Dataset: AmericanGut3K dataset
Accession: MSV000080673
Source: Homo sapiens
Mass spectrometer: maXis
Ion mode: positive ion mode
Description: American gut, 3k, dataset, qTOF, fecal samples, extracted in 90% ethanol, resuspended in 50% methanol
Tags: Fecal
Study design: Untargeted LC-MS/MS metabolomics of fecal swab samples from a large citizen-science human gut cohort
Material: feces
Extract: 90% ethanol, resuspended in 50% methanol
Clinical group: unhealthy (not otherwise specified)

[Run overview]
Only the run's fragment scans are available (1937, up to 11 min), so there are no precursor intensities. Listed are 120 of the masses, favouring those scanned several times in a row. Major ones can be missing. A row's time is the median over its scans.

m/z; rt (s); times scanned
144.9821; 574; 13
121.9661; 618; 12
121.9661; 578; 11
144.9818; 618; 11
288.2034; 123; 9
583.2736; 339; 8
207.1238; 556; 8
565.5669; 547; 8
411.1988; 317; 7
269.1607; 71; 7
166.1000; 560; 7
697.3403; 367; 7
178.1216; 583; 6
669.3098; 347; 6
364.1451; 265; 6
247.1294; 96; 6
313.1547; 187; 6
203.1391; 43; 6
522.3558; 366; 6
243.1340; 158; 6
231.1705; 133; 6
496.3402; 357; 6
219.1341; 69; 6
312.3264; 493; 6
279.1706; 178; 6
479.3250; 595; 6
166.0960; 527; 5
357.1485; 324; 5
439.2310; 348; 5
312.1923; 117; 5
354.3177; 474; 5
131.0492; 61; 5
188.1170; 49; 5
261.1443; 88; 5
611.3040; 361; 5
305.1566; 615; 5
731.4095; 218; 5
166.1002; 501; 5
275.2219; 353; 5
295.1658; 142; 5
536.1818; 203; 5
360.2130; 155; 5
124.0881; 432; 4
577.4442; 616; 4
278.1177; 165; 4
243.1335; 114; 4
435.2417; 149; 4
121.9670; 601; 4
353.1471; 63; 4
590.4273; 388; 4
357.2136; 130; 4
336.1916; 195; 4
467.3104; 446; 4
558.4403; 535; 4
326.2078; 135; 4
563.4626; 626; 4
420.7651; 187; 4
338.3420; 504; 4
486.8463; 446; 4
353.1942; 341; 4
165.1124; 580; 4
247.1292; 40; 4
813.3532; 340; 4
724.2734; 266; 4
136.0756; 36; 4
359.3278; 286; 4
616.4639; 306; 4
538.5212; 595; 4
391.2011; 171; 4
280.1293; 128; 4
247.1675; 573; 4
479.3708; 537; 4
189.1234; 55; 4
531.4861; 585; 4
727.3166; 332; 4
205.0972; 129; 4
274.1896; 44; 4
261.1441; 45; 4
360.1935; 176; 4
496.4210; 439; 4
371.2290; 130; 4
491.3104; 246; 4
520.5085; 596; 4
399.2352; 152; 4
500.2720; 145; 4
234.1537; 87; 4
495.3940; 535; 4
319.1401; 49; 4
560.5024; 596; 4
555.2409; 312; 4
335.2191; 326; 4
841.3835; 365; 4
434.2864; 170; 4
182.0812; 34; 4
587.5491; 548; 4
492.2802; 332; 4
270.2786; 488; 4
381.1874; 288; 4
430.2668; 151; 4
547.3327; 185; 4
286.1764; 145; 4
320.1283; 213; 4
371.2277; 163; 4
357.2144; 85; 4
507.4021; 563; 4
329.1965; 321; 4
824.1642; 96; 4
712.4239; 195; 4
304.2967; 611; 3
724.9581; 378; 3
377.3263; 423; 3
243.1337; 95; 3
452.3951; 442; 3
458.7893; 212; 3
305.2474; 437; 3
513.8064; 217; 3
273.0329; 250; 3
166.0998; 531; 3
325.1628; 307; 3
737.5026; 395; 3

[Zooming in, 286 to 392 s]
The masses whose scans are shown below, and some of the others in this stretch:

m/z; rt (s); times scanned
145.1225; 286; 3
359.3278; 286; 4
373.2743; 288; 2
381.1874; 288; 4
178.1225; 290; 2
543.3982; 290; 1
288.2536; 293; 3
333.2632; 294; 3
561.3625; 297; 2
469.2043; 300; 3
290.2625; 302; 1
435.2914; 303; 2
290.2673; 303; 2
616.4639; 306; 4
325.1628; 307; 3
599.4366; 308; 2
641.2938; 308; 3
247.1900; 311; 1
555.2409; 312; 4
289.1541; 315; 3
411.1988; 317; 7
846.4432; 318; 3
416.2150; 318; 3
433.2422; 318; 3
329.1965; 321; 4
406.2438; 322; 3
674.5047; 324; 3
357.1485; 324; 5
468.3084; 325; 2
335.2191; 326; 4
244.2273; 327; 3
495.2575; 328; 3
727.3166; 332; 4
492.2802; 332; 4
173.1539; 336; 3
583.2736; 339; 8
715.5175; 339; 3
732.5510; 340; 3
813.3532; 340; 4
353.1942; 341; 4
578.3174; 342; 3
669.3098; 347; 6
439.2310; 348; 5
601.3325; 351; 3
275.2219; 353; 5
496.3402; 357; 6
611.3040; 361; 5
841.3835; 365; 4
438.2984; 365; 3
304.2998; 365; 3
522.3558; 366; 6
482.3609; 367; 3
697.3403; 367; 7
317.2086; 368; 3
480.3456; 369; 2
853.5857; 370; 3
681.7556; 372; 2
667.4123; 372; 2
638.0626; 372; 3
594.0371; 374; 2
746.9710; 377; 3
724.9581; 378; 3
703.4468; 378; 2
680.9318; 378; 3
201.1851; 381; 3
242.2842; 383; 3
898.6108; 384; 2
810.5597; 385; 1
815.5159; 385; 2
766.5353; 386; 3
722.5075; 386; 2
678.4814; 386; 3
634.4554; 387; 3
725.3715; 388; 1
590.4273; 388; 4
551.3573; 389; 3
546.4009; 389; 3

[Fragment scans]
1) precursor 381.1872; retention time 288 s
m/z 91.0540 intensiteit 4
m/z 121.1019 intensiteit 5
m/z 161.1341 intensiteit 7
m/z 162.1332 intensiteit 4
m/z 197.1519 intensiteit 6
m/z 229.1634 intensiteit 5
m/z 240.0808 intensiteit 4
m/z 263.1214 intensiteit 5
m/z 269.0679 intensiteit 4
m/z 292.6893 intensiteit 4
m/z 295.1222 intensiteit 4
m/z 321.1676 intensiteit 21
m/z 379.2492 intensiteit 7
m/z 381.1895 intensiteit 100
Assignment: Precursor loses C2H4O2 to 321.1676. Small ions: 121.1019 C9H13+, 91.0540 C7H7+. Commonly read as 91.0540 (benzyl or tropylium), though other structures fit.

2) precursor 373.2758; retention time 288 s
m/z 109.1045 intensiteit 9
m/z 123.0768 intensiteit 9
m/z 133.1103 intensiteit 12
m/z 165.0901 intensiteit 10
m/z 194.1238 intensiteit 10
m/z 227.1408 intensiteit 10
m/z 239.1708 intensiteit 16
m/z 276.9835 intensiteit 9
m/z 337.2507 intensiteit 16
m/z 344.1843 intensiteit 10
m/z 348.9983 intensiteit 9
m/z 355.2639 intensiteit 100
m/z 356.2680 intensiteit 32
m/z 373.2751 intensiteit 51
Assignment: The ion is C24H37O3+. A better scan would help confirm this.

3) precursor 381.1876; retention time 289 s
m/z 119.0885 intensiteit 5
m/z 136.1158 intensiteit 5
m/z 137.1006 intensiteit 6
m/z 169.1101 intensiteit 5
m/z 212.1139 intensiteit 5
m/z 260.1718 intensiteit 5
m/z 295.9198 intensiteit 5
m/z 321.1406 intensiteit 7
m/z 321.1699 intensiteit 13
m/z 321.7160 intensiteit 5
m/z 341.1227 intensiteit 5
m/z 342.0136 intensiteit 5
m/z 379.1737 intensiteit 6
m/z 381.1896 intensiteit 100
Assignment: Best ion formula, uncertain: C18H30NaO7+. A better scan would help confirm this.

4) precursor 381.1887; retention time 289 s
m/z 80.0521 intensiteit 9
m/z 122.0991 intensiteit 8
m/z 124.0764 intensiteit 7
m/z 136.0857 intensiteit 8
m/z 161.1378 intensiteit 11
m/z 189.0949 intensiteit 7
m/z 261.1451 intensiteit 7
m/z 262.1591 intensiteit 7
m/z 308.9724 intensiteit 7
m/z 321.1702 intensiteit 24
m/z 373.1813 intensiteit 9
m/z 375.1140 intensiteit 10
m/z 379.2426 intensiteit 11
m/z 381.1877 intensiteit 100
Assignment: Best ion formula, uncertain: C18H30NaO7+. A better scan would help confirm this.

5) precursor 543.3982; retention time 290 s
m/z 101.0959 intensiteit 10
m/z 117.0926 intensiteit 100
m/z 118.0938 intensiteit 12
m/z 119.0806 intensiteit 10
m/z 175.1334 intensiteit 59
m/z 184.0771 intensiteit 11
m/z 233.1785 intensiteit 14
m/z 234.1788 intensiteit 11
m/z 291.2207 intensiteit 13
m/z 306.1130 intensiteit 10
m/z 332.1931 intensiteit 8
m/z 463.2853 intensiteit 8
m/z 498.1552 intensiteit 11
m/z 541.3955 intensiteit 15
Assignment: Small ions: 119.0806 C4H11N2O2+.

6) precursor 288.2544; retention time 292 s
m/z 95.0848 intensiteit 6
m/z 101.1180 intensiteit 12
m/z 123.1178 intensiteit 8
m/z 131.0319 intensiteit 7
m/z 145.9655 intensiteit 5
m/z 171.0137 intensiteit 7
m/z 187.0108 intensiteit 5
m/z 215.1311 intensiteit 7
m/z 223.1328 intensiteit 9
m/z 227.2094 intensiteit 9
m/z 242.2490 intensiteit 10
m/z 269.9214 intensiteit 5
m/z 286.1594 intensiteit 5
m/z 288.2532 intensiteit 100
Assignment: The ion is C16H34NO3+. A better scan would help confirm this.

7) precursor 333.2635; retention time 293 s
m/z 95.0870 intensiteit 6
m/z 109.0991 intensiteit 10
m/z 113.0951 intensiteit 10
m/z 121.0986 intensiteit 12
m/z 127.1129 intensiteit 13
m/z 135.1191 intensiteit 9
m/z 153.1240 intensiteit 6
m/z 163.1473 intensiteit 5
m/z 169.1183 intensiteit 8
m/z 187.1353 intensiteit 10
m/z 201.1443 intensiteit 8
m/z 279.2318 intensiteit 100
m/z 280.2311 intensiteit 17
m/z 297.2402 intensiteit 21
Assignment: The ion is C18H37O5+. A better scan would help confirm this.
Possible structures for C18H36O5 [M+H]+ (probability):
- Isophloionolic acid, O=C(O)CCCCCCCC(O)C(O)CCCCCCCCO (11%)
- 9,10,13-trihydroxystearic acid, CCCCCC(O)CCC(O)C(O)CCCCCCCC(=O)O (5%)
- 9,10,12-trihydroxyoctadecanoic acid, CCCCCCC(O)CC(O)C(O)CCCCCCCC(=O)O (3%)
- none of these (81%)
Annotated peaks:
- m/z 279.2318 C18H31O2+ (3 H2O lost)
- m/z 163.1473 C12H19+
- m/z 127.1129 C8H15O+

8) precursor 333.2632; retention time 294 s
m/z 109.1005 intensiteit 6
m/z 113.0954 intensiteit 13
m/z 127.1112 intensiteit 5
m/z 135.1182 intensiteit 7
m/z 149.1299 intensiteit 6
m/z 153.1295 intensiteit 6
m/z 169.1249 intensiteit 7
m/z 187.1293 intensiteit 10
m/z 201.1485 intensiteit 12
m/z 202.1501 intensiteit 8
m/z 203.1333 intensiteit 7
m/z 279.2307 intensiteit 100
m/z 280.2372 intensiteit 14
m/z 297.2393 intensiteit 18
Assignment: The ion is C18H37O5+. A better scan would help confirm this.
Possible structures for C18H36O5 [M+H]+ (probability):
- Isophloionolic acid, O=C(O)CCCCCCCC(O)C(O)CCCCCCCCO (11%)
- 9,10,13-trihydroxystearic acid, CCCCCC(O)CCC(O)C(O)CCCCCCCC(=O)O (5%)
- 9,10,12-trihydroxyoctadecanoic acid, CCCCCCC(O)CC(O)C(O)CCCCCCCC(=O)O (3%)
- none of these (81%)
Annotated peaks:
- m/z 279.2307 C18H31O2+ (3 H2O lost)
- m/z 201.1485 C11H21O3+ (C7H16O2 lost)
- m/z 127.1112 C8H15O+
- m/z 113.0954 C7H13O+
- m/z 109.1005 C8H13+

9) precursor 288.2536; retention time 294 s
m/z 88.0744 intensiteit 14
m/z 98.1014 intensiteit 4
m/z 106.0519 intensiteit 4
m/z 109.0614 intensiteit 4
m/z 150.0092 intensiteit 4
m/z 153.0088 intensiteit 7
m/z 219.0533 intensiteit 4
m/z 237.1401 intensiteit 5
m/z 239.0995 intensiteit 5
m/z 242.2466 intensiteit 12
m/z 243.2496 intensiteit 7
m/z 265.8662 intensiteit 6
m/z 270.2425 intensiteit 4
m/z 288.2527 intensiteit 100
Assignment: Likely formula C16H33NO3 ([M+H]+, ion C16H34NO3+).

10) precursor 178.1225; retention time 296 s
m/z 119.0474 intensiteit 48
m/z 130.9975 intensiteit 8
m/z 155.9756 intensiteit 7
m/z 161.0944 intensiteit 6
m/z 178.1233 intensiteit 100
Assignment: Best ion formula, uncertain: C11H16NO+.

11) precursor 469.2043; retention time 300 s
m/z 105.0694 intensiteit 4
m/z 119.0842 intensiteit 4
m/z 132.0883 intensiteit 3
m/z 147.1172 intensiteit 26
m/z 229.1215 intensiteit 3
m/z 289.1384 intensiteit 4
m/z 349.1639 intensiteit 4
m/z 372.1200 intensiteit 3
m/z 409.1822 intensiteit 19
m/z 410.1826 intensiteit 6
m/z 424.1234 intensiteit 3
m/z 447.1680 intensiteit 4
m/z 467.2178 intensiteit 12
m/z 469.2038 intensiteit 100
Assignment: Best ion formula, uncertain: C21H34NaO10+.
Annotated peaks:
- m/z 469.2038 C21H34NaO10+ (precursor)
- m/z 409.1822 C19H30NaO8+ (C2H4O2 lost)
- m/z 147.1172 C11H15+
- m/z 105.0694 C8H9+

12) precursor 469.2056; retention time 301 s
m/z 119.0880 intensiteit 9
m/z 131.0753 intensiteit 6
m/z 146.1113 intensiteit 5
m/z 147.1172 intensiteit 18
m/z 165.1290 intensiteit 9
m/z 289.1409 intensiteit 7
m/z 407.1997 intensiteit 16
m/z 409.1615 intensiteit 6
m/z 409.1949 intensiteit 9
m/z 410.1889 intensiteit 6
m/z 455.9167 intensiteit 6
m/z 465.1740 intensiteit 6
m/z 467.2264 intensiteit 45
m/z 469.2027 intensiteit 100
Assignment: Best ion formula, uncertain: C21H34NaO10+. A better scan would help confirm this.

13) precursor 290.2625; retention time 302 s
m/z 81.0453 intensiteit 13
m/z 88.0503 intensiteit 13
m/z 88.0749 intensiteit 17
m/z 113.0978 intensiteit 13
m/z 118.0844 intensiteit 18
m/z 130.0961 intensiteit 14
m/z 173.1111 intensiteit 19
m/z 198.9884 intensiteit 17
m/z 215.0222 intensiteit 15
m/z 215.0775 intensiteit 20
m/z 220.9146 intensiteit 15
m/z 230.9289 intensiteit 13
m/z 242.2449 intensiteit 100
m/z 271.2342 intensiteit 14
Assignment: Small ions: 88.0749 C4H10NO+, 81.0453 C4H5N2+.

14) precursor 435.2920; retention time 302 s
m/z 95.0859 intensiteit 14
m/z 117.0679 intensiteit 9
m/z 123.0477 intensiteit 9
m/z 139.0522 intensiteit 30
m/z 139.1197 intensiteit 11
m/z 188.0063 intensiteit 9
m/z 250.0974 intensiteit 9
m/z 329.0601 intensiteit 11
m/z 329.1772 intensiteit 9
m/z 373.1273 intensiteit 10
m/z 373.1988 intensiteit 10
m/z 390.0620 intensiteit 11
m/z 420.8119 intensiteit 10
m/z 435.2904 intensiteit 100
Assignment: Small ions: 95.0859 C7H11+.

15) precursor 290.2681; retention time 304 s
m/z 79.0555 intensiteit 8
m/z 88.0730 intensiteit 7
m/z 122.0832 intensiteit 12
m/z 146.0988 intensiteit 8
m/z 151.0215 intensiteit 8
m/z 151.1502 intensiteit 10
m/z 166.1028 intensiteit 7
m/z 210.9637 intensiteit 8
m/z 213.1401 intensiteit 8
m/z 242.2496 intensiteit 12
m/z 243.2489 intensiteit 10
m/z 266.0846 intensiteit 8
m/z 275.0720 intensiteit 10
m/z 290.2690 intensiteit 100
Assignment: Best ion formula, uncertain: C16H36NO3+. A better scan would help confirm this.

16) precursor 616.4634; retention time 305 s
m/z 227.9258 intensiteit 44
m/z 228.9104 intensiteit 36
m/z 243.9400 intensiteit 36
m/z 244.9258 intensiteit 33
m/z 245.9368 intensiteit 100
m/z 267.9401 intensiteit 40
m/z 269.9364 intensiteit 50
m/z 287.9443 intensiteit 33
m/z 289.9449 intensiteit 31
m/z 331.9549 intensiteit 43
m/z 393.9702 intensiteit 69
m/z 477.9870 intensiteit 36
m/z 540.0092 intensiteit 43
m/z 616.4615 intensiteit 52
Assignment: Best ion formula, uncertain: C30H66NO11+. A better scan would help confirm this. Some main peaks are unassigned, so the spectrum may be mixed.

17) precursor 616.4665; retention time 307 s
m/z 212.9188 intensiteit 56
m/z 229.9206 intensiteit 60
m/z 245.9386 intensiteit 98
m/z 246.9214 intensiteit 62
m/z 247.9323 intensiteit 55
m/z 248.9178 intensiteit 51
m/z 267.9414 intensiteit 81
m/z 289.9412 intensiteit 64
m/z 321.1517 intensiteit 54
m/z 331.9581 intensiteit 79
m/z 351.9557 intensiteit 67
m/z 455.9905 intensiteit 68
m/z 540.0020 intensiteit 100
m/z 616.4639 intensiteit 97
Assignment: Best ion formula, uncertain: C30H66NO11+. A better scan would help confirm this. Some main peaks are unassigned, so the spectrum may be mixed.

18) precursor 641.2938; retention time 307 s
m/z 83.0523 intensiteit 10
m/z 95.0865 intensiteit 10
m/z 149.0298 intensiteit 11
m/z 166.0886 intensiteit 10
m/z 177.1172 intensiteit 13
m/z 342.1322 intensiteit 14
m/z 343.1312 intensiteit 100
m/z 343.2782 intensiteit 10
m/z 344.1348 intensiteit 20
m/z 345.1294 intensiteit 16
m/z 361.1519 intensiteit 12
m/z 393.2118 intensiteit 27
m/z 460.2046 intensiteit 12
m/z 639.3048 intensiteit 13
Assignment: Small ions: 95.0865 C7H11+.

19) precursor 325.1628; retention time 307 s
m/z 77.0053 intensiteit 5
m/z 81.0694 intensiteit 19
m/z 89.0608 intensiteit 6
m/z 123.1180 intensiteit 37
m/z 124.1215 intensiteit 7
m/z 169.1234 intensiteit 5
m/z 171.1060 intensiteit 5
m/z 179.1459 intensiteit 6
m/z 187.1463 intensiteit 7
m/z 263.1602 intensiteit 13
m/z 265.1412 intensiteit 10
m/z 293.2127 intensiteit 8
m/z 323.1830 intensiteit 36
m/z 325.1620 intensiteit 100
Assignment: Best ion formula, uncertain: C15H26NaO6+.

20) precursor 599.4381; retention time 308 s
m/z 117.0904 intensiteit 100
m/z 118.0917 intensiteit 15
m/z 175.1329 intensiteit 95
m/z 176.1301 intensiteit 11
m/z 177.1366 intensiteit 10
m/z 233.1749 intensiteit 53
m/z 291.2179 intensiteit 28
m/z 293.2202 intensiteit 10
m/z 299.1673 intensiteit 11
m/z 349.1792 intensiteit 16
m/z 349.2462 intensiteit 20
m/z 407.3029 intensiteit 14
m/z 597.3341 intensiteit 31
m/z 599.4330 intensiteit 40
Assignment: [M+H]+ of C30H62O11; best candidate, uncertain: PPG (10), CC(O)COC(C)COC(C)COC(C)COC(C)COC(C)COC(C)COC(C)COC(C)COC(C)CO.
Possible structures for C30H62O11 [M+H]+ (probability):
- PPG (10), CC(O)COC(C)COC(C)COC(C)COC(C)COC(C)COC(C)COC(C)COC(C)COC(C)CO (52%)
- CC(O)COC(C)COC(C)COC(C)COC(C)COCC(C)OCC(C)OCC(C)OCC(C)OCC(C)O (18%)
- none of these (30%)
Annotated peaks:
- m/z 599.4330 C30H63O11+ (precursor)
- m/z 407.3029 C21H43O7+ (C9H20O4 lost)
- m/z 291.2179 C15H31O5+
- m/z 233.1749 C12H25O4+
- m/z 175.1329 C9H19O3+
- m/z 117.0904 C6H13O2+

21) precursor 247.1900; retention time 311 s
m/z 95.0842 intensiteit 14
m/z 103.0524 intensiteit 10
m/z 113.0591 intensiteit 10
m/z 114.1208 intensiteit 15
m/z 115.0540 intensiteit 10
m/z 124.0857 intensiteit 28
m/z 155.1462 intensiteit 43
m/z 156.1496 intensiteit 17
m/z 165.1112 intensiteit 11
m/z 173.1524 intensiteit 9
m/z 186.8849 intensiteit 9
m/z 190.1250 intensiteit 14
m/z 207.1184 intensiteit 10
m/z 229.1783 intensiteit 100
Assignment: The ion is C13H27O4+. A better scan would help confirm this.

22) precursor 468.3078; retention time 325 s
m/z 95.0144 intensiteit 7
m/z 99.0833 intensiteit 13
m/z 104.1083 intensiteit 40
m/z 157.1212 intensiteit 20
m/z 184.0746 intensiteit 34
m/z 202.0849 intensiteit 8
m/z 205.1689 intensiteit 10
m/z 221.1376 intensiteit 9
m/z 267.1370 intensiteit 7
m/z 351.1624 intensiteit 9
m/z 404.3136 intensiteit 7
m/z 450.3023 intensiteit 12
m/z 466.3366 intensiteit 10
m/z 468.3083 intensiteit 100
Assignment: lysophosphatidylcholine; LPC 14:0; C22H46NO7P; [M+H]+.
Annotated peaks:
- m/z 468.3083 C22H47NO7P+ (precursor)
- m/z 267.1370 C11H24O5P+
- m/z 202.0849 C5H17NO5P+
- m/z 184.0746 C5H15NO4P+

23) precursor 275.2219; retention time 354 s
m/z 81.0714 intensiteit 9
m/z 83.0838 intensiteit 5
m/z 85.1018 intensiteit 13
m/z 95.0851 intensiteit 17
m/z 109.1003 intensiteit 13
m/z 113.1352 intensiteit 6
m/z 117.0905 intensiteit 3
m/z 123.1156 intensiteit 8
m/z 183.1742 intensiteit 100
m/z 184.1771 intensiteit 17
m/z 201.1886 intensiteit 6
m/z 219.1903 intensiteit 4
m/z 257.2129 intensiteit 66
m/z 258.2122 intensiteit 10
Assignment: Lipid MG 12:0 (C15H30O4, [M+H]+); chains and positions are not fixed.
Annotated peaks:
- m/z 257.2129 C15H29O3+ (H2O lost)
- m/z 183.1742 C12H23O+ (C3H8O3 lost)
- m/z 109.1003 C8H13+
- m/z 95.0851 C7H11+
- m/z 85.1018 C6H13+ (C9H18O4 lost)

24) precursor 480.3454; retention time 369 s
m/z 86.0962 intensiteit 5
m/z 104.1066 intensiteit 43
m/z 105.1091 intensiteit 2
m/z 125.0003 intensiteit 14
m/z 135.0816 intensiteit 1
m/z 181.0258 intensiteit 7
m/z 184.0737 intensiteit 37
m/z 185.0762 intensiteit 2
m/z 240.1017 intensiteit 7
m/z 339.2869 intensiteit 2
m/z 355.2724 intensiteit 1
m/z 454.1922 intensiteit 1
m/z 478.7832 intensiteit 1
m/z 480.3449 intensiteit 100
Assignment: Likely formula C24H50NO6P ([M+H]+, ion C24H51NO6P+). Class: Glycerophospholipids.
Annotated peaks:
- m/z 480.3449 C24H51NO6P+ (precursor)
- m/z 184.0737 C5H15NO4P+
- m/z 181.0258 C5H10O5P+
- m/z 125.0003 C2H6O4P+
- m/z 104.1066 C5H14NO+
- m/z 86.0962 C5H12N+

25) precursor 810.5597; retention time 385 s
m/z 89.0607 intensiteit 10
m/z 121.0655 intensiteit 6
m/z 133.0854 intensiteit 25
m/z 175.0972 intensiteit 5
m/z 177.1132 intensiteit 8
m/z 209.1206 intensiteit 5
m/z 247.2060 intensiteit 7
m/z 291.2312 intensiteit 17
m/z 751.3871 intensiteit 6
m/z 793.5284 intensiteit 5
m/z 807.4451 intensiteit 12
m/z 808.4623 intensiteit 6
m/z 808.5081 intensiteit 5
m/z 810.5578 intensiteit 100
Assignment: [M+NH4]+ of C41H76O14; best candidate, uncertain: CCCCCCCCCc1ccc(OCCOCCOCCOCCOCCOCCOCCOCCOCCOCCOCCOCCOCCO)cc1.
Possible structures for C41H76O14 [M+NH4]+ (probability):
- CCCCCCCCCc1ccc(OCCOCCOCCOCCOCCOCCOCCOCCOCCOCCOCCOCCOCCO)cc1 (68%)
- none of these (32%)
Annotated peaks:
- m/z 810.5578 C41H80NO14+ (precursor)
- m/z 793.5284 C41H77O14+ (NH3 lost)
- m/z 291.2312 C19H31O2+
- m/z 247.2060 C17H27O+
- m/z 209.1206 C15H15N+•
- m/z 177.1132 C8H17O4+
- m/z 175.0972 C8H15O4+
- m/z 133.0854 C6H13O3+
- m/z 121.0655 C8H9O+
- m/z 89.0607 C4H9O2+

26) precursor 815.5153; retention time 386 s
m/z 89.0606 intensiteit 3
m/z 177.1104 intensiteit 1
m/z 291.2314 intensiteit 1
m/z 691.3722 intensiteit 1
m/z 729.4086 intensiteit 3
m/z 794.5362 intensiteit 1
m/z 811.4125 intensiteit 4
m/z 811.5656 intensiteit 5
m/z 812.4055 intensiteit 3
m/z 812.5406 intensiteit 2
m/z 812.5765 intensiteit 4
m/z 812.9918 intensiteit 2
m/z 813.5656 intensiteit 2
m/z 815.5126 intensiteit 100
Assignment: Elutes with scan 25, and together they fit one molecule, C41H76O14, as [M+NH4]+ there and [M+Na]+ here. The ion is then C41H76NaO14+.

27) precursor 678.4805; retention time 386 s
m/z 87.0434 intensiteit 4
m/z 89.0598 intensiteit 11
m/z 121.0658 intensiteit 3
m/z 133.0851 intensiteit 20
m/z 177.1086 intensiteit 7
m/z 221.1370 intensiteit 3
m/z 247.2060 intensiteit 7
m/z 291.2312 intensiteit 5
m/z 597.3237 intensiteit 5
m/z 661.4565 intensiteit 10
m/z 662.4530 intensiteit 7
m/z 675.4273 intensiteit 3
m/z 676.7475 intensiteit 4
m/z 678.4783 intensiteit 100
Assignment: Likely formula C35H64O11 ([M+NH4]+, ion C35H68NO11+).
Possible structures for C35H64O11 [M+NH4]+ (probability):
- CCCCCCCCCc1ccc(OCCOCCOCCOCCOCCOCCOCCOCCOCCOCCO)cc1 (26%)
- CCCCCCC(C)(C)c1ccc(OCCOCCOCCOCCOCCOCCOCCOCCOCCOCCO)cc1 (19%)
- none of these (55%)
Annotated peaks:
- m/z 678.4783 C35H68NO11+ (precursor)
- m/z 661.4565 C35H65O11+ (NH3 lost)
- m/z 291.2312 C19H31O2+
- m/z 247.2060 C17H27O+
- m/z 133.0851 C6H13O3+
- m/z 121.0658 C8H9O+
- m/z 89.0598 C4H9O2+
- m/z 87.0434 C4H7O2+

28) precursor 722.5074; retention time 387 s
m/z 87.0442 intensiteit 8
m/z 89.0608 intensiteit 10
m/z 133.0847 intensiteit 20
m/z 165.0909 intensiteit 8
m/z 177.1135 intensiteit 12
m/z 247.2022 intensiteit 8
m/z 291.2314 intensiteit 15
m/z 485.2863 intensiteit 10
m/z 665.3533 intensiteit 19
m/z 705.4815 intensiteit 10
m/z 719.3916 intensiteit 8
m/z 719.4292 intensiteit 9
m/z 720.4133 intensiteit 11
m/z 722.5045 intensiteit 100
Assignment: Best ion formula, uncertain: C37H72NO12+.

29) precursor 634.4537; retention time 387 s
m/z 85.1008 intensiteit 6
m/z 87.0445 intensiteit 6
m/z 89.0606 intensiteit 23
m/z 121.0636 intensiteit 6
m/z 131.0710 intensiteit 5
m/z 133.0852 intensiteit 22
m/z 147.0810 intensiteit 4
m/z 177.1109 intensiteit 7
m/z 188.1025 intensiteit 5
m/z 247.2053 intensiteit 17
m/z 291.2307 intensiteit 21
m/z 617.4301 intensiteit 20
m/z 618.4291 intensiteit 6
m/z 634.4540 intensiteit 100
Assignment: [M+NH4]+ of C33H60O10; best candidate, uncertain: Nonoxynol-9, CCCCCCCCCc1ccc(OCCOCCOCCOCCOCCOCCOCCOCCOCCO)cc1.
Possible structures for C33H60O10 [M+NH4]+ (probability):
- Nonoxynol-9, CCCCCCCCCc1ccc(OCCOCCOCCOCCOCCOCCOCCOCCOCCO)cc1 (51%)
- CCC(C)CCC(CC)c1ccc(OCCOCCOCCOCCOCCOCCOCCOCCOCCO)cc1 (7%)
- CCC(C)CC(C)(CC)c1ccc(OCCOCCOCCOCCOCCOCCOCCOCCOCCO)cc1 (6%)
- CCCCCCC(C)(C)c1ccc(OCCOCCOCCOCCOCCOCCOCCOCCOCCO)cc1 (5%)
- none of these (31%)
Annotated peaks:
- m/z 634.4540 C33H64NO10+ (precursor)
- m/z 617.4301 C33H61O10+ (NH3 lost)
- m/z 291.2307 C19H31O2+
- m/z 247.2053 C17H27O+
- m/z 147.0810 C10H11O+
- m/z 133.0852 C6H13O3+
- m/z 131.0710 C6H11O3+
- m/z 89.0606 C4H9O2+
- m/z 87.0445 C4H7O2+
- m/z 85.1008 C6H13+

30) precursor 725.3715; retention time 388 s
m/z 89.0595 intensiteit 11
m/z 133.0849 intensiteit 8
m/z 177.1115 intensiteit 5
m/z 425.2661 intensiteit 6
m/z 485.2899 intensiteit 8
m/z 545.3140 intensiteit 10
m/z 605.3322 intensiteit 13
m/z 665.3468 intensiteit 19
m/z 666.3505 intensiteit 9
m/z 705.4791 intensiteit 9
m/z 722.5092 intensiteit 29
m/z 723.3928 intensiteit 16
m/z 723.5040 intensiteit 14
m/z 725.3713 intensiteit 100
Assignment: Best ion formula, uncertain: C35H58NaO14+. A better scan would help confirm this.

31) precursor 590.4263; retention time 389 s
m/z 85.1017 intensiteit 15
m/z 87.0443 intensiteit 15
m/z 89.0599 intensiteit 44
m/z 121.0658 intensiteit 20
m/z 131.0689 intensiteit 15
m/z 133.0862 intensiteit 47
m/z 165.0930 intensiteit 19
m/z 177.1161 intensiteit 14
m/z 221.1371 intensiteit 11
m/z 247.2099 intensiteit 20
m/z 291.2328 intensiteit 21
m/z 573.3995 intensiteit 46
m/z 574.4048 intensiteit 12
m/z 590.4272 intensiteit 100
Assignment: Best ion formula, uncertain: C31H60NO9+.
Annotated peaks:
- m/z 590.4272 C31H60NO9+ (precursor)
- m/z 573.3995 C31H57O9+ (NH3 lost)
- m/z 291.2328 C19H31O2+
- m/z 177.1161 C11H15NO+•
- m/z 121.0658 C8H9O+
- m/z 87.0443 C4H7O2+
- m/z 85.1017 C6H13+

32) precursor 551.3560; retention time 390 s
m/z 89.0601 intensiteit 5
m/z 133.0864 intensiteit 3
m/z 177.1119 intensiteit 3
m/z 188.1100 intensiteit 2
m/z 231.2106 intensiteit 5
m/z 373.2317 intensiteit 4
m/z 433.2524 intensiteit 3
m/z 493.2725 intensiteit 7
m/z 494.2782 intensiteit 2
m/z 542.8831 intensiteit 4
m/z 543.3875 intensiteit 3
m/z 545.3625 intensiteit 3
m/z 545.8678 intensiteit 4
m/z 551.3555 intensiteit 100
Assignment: Best ion formula, uncertain: C29H52NaO8+. Another ion of the same compound would help confirm this.

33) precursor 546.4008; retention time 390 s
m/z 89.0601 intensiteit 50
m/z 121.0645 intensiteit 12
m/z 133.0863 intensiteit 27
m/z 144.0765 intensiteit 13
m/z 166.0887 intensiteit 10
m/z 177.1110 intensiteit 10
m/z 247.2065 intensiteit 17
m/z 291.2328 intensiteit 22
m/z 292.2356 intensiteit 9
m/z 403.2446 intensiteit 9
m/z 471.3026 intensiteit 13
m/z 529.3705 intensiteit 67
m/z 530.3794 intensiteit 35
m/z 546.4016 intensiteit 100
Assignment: Best ion formula, uncertain: C29H56NO8+.
Possible structures for C29H52O8 [M+NH4]+ (probability):
- CCCCCCCCCc1ccc(OCCOCCOCCOCCOCCOCCOCCO)cc1 (38%)
- none of these (62%)
Annotated peaks:
- m/z 546.4016 C29H56NO8+ (precursor)
- m/z 291.2328 C19H31O2+
- m/z 247.2065 C17H27O+
- m/z 121.0645 C8H9O+

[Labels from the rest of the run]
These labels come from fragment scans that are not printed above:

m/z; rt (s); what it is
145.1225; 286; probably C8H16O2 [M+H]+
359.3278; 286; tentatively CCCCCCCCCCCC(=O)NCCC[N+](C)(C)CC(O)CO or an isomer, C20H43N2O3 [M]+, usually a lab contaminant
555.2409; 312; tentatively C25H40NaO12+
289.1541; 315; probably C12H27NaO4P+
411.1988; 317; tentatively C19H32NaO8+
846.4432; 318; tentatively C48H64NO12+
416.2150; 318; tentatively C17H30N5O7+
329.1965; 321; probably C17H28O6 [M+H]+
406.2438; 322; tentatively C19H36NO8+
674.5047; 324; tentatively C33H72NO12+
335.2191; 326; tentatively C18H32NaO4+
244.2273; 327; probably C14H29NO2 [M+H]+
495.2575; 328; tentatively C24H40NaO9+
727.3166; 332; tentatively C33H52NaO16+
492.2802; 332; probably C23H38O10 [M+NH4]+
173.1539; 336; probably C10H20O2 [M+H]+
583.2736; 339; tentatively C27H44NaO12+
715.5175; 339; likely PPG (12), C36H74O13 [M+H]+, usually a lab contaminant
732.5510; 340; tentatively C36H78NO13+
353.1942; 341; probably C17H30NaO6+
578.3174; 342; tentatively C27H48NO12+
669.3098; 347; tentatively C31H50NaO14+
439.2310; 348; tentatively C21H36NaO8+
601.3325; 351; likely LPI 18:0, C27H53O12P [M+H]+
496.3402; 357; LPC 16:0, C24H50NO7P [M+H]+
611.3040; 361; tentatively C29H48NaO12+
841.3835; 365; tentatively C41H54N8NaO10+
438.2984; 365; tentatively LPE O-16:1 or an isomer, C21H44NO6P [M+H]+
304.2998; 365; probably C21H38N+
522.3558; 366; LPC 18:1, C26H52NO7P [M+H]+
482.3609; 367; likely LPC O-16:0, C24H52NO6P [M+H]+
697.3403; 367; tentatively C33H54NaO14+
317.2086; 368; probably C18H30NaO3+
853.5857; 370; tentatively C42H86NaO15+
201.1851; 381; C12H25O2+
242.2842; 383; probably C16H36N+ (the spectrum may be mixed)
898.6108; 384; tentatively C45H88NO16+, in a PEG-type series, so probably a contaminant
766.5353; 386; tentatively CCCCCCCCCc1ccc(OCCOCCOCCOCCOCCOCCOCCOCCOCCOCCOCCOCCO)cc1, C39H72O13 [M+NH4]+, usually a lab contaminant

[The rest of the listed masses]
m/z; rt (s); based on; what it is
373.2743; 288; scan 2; probably C24H37O3+
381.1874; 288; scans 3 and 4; tentatively C18H30NaO7+
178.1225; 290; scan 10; tentatively C11H16NO+
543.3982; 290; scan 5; unassigned
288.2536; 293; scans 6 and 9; probably C16H33NO3 [M+H]+
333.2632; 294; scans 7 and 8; probably C18H37O5+
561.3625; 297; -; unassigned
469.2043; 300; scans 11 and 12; tentatively C21H34NaO10+
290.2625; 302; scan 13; unassigned
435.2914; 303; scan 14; unassigned
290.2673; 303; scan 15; tentatively C16H36NO3+
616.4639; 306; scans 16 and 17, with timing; probably [M+NH4]+ of the molecule that gives 599.4366 (tentatively PPG (10)), usually a lab contaminant
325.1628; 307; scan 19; tentatively C15H26NaO6+
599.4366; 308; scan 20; tentatively PPG (10), C30H62O11 [M+H]+, usually a lab contaminant
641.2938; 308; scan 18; unassigned
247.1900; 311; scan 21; probably C13H27O4+
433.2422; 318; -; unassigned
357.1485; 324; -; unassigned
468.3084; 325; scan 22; LPC 14:0, C22H46NO7P [M+H]+
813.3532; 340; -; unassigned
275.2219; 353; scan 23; MG 12:0, C15H30O4 [M+H]+
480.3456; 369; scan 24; probably C24H50NO6P [M+H]+
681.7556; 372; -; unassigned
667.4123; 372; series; probably a PEG-type polymer or detergent, in a series 44.026 Da apart in neutral mass
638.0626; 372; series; probably a PEG-type polymer or detergent, in a series 44.026 Da apart in neutral mass
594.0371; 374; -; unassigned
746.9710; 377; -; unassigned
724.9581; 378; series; probably a PEG-type polymer or detergent, in a series 44.026 Da apart in neutral mass
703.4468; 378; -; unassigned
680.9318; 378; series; probably a PEG-type polymer or detergent, in a series 44.026 Da apart in neutral mass
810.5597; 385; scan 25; tentatively CCCCCCCCCc1ccc(OCCOCCOCCOCCOCCOCCOCCOCCOCCOCCOCCOCCOCCO)cc1, C41H76O14 [M+NH4]+, usually a lab contaminant
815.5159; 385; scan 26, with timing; probably [M+Na]+ of the molecule that gives 810.5597 (C41H76O14), usually a lab contaminant
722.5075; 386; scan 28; tentatively C37H72NO12+, in a PEG-type series, so probably a contaminant
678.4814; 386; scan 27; probably C35H64O11 [M+NH4]+, in a PEG-type series, so probably a contaminant
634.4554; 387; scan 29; tentatively Nonoxynol-9, C33H60O10 [M+NH4]+, usually a lab contaminant
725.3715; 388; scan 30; tentatively C35H58NaO14+
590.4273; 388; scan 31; tentatively C31H60NO9+, in a PEG-type series, so probably a contaminant
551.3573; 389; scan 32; tentatively C29H52NaO8+
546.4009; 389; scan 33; tentatively C29H56NO8+, in a PEG-type series, so probably a contaminant

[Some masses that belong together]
- At 308 s, 2 masses probably come from one molecule, tentatively PPG (10) (C30H62O11), usually a lab contaminant: 599.4366 [M+H]+ and 616.4639 [M+NH4]+.
- At 385 s, 2 masses probably come from one molecule, tentatively CCCCCCCCCc1ccc(OCCOCCOCCOCCOCCOCCOCCOCCOCCOCCOCCOCCOCCO)cc1 (C41H76O14), usually a lab contaminant: 810.5597 [M+NH4]+ and 815.5159 [M+Na]+.